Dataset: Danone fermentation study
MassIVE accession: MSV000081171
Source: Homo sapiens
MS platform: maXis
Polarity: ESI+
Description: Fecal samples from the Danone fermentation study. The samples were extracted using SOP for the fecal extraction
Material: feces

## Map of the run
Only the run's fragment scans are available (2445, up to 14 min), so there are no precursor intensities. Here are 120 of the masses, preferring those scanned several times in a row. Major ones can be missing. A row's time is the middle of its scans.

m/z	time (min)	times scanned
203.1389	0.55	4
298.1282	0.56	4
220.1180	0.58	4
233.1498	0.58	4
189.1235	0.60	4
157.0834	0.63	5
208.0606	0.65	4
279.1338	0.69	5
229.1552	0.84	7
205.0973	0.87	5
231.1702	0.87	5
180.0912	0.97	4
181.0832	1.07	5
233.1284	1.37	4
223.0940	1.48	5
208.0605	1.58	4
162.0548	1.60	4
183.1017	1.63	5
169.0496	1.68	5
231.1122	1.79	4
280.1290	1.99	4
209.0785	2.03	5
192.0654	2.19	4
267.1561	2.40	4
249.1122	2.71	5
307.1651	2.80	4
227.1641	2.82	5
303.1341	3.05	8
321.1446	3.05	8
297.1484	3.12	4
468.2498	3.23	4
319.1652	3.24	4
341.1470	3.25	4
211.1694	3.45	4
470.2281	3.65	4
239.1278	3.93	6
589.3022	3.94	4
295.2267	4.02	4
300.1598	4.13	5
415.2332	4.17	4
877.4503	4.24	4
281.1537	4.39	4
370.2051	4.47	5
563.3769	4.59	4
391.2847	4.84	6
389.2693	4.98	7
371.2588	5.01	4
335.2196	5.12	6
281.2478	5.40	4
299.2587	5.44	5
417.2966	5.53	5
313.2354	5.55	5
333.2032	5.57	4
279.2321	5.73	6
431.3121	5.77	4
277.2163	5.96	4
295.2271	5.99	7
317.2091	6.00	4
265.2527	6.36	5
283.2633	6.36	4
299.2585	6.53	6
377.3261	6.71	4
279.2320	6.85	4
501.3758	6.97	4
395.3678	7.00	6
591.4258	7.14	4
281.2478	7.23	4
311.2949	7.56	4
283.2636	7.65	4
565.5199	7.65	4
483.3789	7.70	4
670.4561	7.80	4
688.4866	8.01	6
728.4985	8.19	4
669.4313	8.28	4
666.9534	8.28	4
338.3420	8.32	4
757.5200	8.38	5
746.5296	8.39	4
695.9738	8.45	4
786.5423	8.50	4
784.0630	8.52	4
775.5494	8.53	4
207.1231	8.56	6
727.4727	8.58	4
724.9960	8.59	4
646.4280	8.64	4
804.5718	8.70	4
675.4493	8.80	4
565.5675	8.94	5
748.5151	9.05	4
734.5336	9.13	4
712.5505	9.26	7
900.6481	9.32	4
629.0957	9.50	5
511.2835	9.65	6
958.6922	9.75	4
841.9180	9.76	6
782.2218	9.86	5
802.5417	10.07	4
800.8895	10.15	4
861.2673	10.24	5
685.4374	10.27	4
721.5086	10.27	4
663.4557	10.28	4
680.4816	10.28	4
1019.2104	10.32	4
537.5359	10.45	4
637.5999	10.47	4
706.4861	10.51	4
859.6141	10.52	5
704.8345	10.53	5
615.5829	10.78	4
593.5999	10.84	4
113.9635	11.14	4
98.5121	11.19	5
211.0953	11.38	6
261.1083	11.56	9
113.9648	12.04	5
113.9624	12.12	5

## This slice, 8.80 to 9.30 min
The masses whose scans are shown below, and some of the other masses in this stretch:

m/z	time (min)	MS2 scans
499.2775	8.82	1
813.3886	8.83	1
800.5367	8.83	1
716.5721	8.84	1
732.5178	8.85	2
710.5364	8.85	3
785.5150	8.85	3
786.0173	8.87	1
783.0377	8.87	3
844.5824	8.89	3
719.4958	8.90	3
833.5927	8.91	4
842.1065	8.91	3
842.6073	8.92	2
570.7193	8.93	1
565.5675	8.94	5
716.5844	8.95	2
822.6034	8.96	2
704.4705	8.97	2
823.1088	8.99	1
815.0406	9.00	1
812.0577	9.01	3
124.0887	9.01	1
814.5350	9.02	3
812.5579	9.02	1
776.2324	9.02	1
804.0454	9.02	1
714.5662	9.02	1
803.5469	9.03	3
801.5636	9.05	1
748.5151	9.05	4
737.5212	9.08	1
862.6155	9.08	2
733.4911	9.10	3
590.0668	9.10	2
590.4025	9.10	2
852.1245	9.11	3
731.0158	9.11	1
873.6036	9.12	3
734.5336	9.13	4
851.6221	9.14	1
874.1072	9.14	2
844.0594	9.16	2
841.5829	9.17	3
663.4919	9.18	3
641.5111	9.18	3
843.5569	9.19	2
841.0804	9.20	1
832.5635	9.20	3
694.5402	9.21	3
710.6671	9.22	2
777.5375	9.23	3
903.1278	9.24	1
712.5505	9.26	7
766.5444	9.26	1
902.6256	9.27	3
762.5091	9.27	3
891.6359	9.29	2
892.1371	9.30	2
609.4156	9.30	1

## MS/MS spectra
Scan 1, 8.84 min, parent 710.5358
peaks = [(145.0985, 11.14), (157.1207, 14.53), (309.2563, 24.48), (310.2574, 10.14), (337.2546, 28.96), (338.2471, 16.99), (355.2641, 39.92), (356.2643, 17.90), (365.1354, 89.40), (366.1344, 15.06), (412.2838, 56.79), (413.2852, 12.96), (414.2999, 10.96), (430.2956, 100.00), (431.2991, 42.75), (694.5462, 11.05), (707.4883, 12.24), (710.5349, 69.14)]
C44H72NO6+; most likely C44H71NO6 as [M+H]+. No structure assigned.

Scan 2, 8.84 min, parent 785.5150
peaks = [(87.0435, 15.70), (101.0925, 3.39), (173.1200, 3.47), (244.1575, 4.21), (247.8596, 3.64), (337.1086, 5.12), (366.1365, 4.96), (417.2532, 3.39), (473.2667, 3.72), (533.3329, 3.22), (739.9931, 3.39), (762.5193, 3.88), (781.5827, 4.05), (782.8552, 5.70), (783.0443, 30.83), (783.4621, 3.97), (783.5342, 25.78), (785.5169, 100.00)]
Fragments with one fitting formula: 87.0435 C4H7O2+. Formula: undetermined. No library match.

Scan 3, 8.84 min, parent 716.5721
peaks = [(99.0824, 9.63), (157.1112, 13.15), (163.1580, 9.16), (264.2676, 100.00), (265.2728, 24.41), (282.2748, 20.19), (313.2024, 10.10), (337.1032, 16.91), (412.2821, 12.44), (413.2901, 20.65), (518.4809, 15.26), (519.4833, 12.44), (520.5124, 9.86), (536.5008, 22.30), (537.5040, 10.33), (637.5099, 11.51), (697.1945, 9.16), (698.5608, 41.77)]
Precursor loses H2O to 698.5608. Formula: undetermined. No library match.

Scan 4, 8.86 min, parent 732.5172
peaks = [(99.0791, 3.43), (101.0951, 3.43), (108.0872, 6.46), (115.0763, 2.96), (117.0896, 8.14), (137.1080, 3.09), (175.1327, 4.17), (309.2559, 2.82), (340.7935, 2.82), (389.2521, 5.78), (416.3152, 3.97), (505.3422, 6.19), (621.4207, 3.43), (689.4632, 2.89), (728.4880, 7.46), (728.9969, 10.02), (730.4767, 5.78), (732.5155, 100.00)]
Appears at about the same time as scan 1, and the two masses fit one molecule, C44H71NO6, as [M+H]+ there and [M+Na]+ here. So this ion is probably C44H71NNaO6+.

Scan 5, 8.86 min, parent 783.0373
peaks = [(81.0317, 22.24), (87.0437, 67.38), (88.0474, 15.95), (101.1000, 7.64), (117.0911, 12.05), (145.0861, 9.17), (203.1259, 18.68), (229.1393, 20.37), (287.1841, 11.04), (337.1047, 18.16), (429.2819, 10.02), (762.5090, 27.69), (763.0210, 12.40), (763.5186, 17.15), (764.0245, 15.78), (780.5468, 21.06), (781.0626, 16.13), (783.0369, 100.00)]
Fragments with one fitting formula: 145.0861 C7H13O3+, 117.0911 C6H13O2+, 87.0437 C4H7O2+. Formula: undetermined. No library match.

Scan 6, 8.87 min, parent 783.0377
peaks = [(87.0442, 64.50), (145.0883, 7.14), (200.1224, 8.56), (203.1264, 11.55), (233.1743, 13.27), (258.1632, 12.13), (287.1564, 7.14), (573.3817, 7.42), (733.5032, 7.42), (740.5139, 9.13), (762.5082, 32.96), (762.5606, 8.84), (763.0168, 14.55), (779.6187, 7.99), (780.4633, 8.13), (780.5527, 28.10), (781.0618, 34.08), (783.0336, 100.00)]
Fragments with one fitting formula: 87.0442 C4H7O2+. Formula: undetermined. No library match.

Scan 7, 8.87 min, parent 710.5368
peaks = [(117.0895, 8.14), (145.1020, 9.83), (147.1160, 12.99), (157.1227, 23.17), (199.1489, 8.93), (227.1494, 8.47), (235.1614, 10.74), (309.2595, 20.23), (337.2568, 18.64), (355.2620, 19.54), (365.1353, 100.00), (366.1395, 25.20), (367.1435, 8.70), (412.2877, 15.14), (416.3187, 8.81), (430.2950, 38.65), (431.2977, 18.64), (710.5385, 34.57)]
Tentative composition C44H72NO6+. A better scan would help confirm this.

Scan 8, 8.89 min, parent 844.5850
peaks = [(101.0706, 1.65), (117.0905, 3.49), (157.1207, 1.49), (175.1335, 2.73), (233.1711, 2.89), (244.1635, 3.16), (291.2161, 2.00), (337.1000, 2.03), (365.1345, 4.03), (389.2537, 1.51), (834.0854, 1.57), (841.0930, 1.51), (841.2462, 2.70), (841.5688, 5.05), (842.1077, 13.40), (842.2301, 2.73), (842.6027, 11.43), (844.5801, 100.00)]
Fragments with one fitting formula: 101.0706 C4H9N2O+. Formula: undetermined. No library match.

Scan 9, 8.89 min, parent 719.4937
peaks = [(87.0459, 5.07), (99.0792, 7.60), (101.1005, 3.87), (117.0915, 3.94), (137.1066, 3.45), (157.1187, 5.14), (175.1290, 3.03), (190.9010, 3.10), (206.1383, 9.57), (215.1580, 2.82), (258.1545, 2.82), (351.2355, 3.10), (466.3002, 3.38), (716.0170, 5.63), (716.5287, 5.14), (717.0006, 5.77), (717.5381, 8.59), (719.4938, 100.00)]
Fragments with one fitting formula: 137.1066 C8H13N2+, 117.0915 C6H13O2+. Formula: undetermined. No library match.

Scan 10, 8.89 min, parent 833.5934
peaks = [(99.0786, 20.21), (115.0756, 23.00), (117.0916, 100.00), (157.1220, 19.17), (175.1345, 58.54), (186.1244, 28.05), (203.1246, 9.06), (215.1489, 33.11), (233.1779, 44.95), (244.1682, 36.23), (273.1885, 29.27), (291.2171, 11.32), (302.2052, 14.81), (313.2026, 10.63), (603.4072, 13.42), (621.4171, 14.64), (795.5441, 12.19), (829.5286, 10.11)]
Fragments with one fitting formula: 117.0916 C6H13O2+, 115.0756 C6H11O2+. Formula: undetermined. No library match.

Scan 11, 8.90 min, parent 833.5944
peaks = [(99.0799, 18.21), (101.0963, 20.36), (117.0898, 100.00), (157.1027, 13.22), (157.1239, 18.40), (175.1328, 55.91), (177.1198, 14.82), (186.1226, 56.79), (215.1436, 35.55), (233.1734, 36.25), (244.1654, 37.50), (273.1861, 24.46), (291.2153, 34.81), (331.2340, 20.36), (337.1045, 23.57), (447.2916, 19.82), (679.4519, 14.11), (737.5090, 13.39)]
Fragments with one fitting formula: 101.0963 C6H13O+. Formula: undetermined. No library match.

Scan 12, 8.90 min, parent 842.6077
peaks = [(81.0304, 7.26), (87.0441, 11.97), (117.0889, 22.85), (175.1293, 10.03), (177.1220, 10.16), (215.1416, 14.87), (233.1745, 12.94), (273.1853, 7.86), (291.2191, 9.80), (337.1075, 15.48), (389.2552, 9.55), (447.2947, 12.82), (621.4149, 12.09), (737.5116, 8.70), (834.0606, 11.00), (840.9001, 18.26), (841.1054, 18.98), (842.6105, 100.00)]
Fragments with one fitting formula: 87.0441 C4H7O2+. Formula: undetermined. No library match.

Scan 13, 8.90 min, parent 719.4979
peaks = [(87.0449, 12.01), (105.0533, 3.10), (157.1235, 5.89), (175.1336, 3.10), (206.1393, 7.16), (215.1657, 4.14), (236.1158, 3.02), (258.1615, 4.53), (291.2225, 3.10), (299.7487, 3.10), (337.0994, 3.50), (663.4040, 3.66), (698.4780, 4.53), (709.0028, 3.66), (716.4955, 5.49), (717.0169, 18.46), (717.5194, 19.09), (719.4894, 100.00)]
Fragments with one fitting formula: 87.0449 C4H7O2+. Formula: undetermined. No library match.

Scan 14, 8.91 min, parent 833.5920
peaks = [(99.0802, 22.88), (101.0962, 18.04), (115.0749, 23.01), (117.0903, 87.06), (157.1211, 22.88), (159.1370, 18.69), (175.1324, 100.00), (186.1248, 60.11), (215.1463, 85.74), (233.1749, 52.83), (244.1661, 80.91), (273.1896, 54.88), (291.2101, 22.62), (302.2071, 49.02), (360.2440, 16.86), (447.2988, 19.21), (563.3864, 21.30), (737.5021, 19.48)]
Fragments with one fitting formula: 101.0962 C6H13O+. Formula: undetermined. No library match.

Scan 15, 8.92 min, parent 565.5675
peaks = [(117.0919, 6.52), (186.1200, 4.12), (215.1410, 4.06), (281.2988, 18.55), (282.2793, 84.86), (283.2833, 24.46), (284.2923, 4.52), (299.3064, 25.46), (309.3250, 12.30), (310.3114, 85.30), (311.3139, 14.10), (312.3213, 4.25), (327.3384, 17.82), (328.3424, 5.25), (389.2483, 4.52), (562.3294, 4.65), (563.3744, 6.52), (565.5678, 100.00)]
[M+H]+ of C36H72N2O2; probably N-[2-(hexadecanoylamino)ethyl]octadecanamide, CCCCCCCCCCCCCCCCCC(=O)NCCNC(=O)CCCCCCCCCCCCCCC or a near isomer.
Peaks:
117.0919 C6H13O2+
282.2793 C18H36NO+
299.3064 C18H39N2O+
309.3250 C20H41N2+
310.3114 C20H40NO+
327.3384 C20H43N2O+
565.5678 precursor

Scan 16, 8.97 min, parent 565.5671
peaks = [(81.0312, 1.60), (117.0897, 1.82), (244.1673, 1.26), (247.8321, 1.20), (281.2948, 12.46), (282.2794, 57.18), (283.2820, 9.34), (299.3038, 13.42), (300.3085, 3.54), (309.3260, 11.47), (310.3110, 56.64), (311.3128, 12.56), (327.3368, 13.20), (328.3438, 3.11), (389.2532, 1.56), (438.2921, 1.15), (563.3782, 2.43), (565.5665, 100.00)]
[M+H]+ of C36H72N2O2; probably N-[2-(hexadecanoylamino)ethyl]octadecanamide, CCCCCCCCCCCCCCCCCC(=O)NCCNC(=O)CCCCCCCCCCCCCCC or a near isomer. Likely class: Fatty Acyls.
Peaks:
281.2948 C18H37N2+
282.2794 C18H36NO+
309.3260 C20H41N2+
310.3110 C20H40NO+
327.3368 C20H43N2O+
565.5665 precursor

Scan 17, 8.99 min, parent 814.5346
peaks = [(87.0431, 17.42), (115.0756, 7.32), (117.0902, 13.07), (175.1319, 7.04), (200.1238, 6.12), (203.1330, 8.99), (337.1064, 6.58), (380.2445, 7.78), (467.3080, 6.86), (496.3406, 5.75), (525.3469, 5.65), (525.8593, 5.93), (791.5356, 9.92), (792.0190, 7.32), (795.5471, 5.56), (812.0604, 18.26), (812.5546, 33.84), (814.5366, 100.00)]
Fragments with one fitting formula: 115.0756 C6H11O2+. Formula: undetermined. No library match.

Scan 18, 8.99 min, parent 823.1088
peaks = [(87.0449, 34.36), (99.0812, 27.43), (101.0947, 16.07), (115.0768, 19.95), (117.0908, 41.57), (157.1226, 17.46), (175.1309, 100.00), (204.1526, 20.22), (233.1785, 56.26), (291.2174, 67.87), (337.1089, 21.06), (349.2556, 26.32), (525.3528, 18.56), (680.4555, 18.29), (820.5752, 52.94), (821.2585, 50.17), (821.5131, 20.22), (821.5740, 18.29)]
Fragments with one fitting formula: 157.1226 C9H17O2+, 99.0812 C6H11O+, 87.0449 C4H7O2+. Formula: undetermined. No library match.

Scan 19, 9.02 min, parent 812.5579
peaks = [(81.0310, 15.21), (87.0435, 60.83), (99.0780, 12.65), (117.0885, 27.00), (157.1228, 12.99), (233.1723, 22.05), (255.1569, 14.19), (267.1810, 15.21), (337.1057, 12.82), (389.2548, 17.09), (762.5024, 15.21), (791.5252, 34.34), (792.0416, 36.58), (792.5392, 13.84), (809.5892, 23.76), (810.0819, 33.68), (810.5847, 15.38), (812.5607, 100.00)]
Fragments with one fitting formula: 157.1228 C9H17O2+, 87.0435 C4H7O2+. Formula: undetermined. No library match.

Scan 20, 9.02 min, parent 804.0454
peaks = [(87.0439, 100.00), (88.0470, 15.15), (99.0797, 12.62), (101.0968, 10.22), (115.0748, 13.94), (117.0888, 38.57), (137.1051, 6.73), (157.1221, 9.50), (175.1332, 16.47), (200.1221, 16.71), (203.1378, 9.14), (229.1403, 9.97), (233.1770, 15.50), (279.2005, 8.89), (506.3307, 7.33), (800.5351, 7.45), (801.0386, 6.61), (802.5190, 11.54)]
Fragments with one fitting formula: 101.0968 C6H13O+, 87.0439 C4H7O2+. Formula: undetermined. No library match.

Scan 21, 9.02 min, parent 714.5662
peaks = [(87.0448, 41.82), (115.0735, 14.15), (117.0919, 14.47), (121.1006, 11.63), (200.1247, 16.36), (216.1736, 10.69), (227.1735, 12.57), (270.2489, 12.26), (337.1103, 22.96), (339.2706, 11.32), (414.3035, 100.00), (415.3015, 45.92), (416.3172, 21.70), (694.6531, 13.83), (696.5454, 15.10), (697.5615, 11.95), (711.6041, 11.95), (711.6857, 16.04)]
Tentative composition C44H76NO6+.

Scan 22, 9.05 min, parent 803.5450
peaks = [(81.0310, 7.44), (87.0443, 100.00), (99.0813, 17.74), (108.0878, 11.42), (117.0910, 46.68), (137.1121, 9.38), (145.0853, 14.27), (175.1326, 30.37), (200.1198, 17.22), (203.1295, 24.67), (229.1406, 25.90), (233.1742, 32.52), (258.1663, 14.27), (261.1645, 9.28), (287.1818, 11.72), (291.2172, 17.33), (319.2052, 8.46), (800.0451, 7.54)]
Tentative composition C48H76NaO8+. A better scan would help confirm this.
Peaks:
81.0310 C3H6NaO+
87.0443 C4H7O2+
99.0813 C6H11O+
117.0910 C6H13O2+
145.0853 C7H13O3+
175.1326 C9H19O3+
200.1198 C14H16O+•
229.1406 C10H22NaO4+
233.1742 C12H25O4+
261.1645 C20H21+
287.1818 C13H28NaO5+
291.2172 C15H31O5+
319.2052 C23H27O+

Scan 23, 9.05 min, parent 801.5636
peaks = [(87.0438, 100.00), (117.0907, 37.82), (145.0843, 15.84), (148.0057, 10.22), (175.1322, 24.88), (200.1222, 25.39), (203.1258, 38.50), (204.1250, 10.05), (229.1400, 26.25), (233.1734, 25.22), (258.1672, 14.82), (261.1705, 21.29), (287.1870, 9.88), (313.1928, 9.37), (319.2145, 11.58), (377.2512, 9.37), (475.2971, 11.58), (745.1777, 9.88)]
Fragments with one fitting formula: 87.0438 C4H7O2+. Formula: undetermined. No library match.

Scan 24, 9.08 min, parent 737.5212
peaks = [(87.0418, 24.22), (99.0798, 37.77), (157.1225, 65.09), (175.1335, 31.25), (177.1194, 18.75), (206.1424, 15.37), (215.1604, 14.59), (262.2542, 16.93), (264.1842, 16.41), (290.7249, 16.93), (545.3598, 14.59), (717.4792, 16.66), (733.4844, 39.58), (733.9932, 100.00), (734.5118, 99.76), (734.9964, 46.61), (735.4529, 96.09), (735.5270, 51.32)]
Tentative composition C42H73O10+. Much of the strong signal is not assigned to this ion.

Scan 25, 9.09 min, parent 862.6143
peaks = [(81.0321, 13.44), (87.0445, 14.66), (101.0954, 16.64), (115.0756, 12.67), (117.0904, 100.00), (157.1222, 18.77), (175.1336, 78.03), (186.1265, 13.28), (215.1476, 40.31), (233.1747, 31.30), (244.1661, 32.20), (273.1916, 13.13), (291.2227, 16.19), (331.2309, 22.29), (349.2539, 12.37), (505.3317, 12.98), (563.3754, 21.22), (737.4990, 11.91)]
Fragments with one fitting formula: 115.0756 C6H11O2+, 87.0445 C4H7O2+. Formula: undetermined. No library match.

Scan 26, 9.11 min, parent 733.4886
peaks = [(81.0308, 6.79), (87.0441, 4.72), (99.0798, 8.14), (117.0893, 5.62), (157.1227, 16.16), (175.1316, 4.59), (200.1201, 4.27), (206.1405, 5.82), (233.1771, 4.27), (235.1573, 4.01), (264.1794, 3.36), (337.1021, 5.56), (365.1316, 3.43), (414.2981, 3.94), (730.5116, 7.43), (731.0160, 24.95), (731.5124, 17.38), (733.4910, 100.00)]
Fragments with one fitting formula: 157.1227 C9H17O2+, 87.0441 C4H7O2+. Formula: undetermined. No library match.

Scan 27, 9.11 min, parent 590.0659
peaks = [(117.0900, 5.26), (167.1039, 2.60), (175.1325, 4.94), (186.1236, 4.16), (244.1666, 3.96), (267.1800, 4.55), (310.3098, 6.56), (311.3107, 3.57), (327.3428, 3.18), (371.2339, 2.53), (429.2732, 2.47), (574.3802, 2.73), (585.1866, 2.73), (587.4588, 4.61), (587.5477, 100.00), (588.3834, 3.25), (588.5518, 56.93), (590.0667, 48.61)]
Reads as inorganic or metal-containing ion. A better scan would help confirm this.

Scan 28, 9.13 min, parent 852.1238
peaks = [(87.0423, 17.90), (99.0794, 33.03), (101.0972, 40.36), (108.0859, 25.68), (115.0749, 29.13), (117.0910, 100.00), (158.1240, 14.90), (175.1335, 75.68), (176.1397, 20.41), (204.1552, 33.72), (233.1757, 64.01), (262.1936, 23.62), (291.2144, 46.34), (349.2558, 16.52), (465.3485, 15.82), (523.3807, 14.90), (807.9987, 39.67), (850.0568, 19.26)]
Fragments with one fitting formula: 117.0910 C6H13O2+. Formula: undetermined. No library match.

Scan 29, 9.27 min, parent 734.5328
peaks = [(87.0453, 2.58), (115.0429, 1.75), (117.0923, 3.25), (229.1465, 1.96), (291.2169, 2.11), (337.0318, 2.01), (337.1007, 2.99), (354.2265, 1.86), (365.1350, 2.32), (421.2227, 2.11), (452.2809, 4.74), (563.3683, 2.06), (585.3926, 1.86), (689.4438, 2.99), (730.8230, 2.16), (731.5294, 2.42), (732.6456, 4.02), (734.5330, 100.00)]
Tentative composition C44H73NNaO6+. This ion alone may not settle the call.

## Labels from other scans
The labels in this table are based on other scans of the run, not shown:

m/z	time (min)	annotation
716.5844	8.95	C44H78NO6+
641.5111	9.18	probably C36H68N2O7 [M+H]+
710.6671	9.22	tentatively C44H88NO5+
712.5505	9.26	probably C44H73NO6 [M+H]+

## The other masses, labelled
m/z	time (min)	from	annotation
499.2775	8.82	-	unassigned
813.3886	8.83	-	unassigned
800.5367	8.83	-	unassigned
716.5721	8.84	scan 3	unassigned
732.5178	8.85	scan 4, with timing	probably [M+Na]+ of the molecule that gives 710.5364 (C44H71NO6)
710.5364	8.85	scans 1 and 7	probably C44H71NO6 [M+H]+
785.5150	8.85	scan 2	unassigned
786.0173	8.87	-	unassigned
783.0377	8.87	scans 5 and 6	unassigned
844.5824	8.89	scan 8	unassigned
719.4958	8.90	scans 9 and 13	unassigned
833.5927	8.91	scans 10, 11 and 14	unassigned
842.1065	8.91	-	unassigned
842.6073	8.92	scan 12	unassigned
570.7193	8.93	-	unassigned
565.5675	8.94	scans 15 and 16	likely N-[2-(hexadecanoylamino)ethyl]octadecanamide or an isomer, C36H72N2O2 [M+H]+, usually a lab contaminant
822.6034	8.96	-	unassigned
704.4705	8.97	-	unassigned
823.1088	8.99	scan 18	unassigned
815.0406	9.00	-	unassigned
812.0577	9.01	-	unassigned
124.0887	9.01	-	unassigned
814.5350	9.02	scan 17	unassigned
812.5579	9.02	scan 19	unassigned
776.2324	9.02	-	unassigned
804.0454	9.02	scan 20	unassigned
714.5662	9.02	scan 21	tentatively C44H76NO6+
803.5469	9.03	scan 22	tentatively C48H76NaO8+
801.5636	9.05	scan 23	unassigned
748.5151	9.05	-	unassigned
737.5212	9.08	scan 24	tentatively C42H73O10+ (the spectrum may be mixed)
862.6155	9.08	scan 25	unassigned
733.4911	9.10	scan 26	unassigned
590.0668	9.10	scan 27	probably an inorganic or metal-containing ion
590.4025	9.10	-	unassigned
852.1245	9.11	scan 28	unassigned
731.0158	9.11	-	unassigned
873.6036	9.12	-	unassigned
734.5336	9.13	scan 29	tentatively C44H73NNaO6+
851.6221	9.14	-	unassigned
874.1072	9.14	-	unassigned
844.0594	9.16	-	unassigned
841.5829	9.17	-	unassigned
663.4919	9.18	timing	probably [M+Na]+ of the molecule that gives 641.5111 (C36H68N2O7)
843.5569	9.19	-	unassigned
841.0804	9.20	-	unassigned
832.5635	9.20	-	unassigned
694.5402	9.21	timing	probably [M+H-H2O]+ of the molecule that gives 712.5505 (C44H73NO6)
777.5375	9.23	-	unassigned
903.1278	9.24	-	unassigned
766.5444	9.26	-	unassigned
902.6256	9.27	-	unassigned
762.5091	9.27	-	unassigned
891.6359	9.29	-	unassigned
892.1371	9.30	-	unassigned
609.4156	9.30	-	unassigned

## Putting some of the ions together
- At 8.85 min, 2 masses probably come from one molecule, C44H71NO6: 710.5364 [M+H]+ and 732.5178 [M+Na]+.
- At 9.18 min, 2 masses probably come from one molecule, C36H68N2O7: 641.5111 [M+H]+ and 663.4919 [M+Na]+.
- At 9.26 min, 2 masses probably come from one molecule, C44H73NO6: 712.5505 [M+H]+ and 694.5402 [M+H-H2O]+.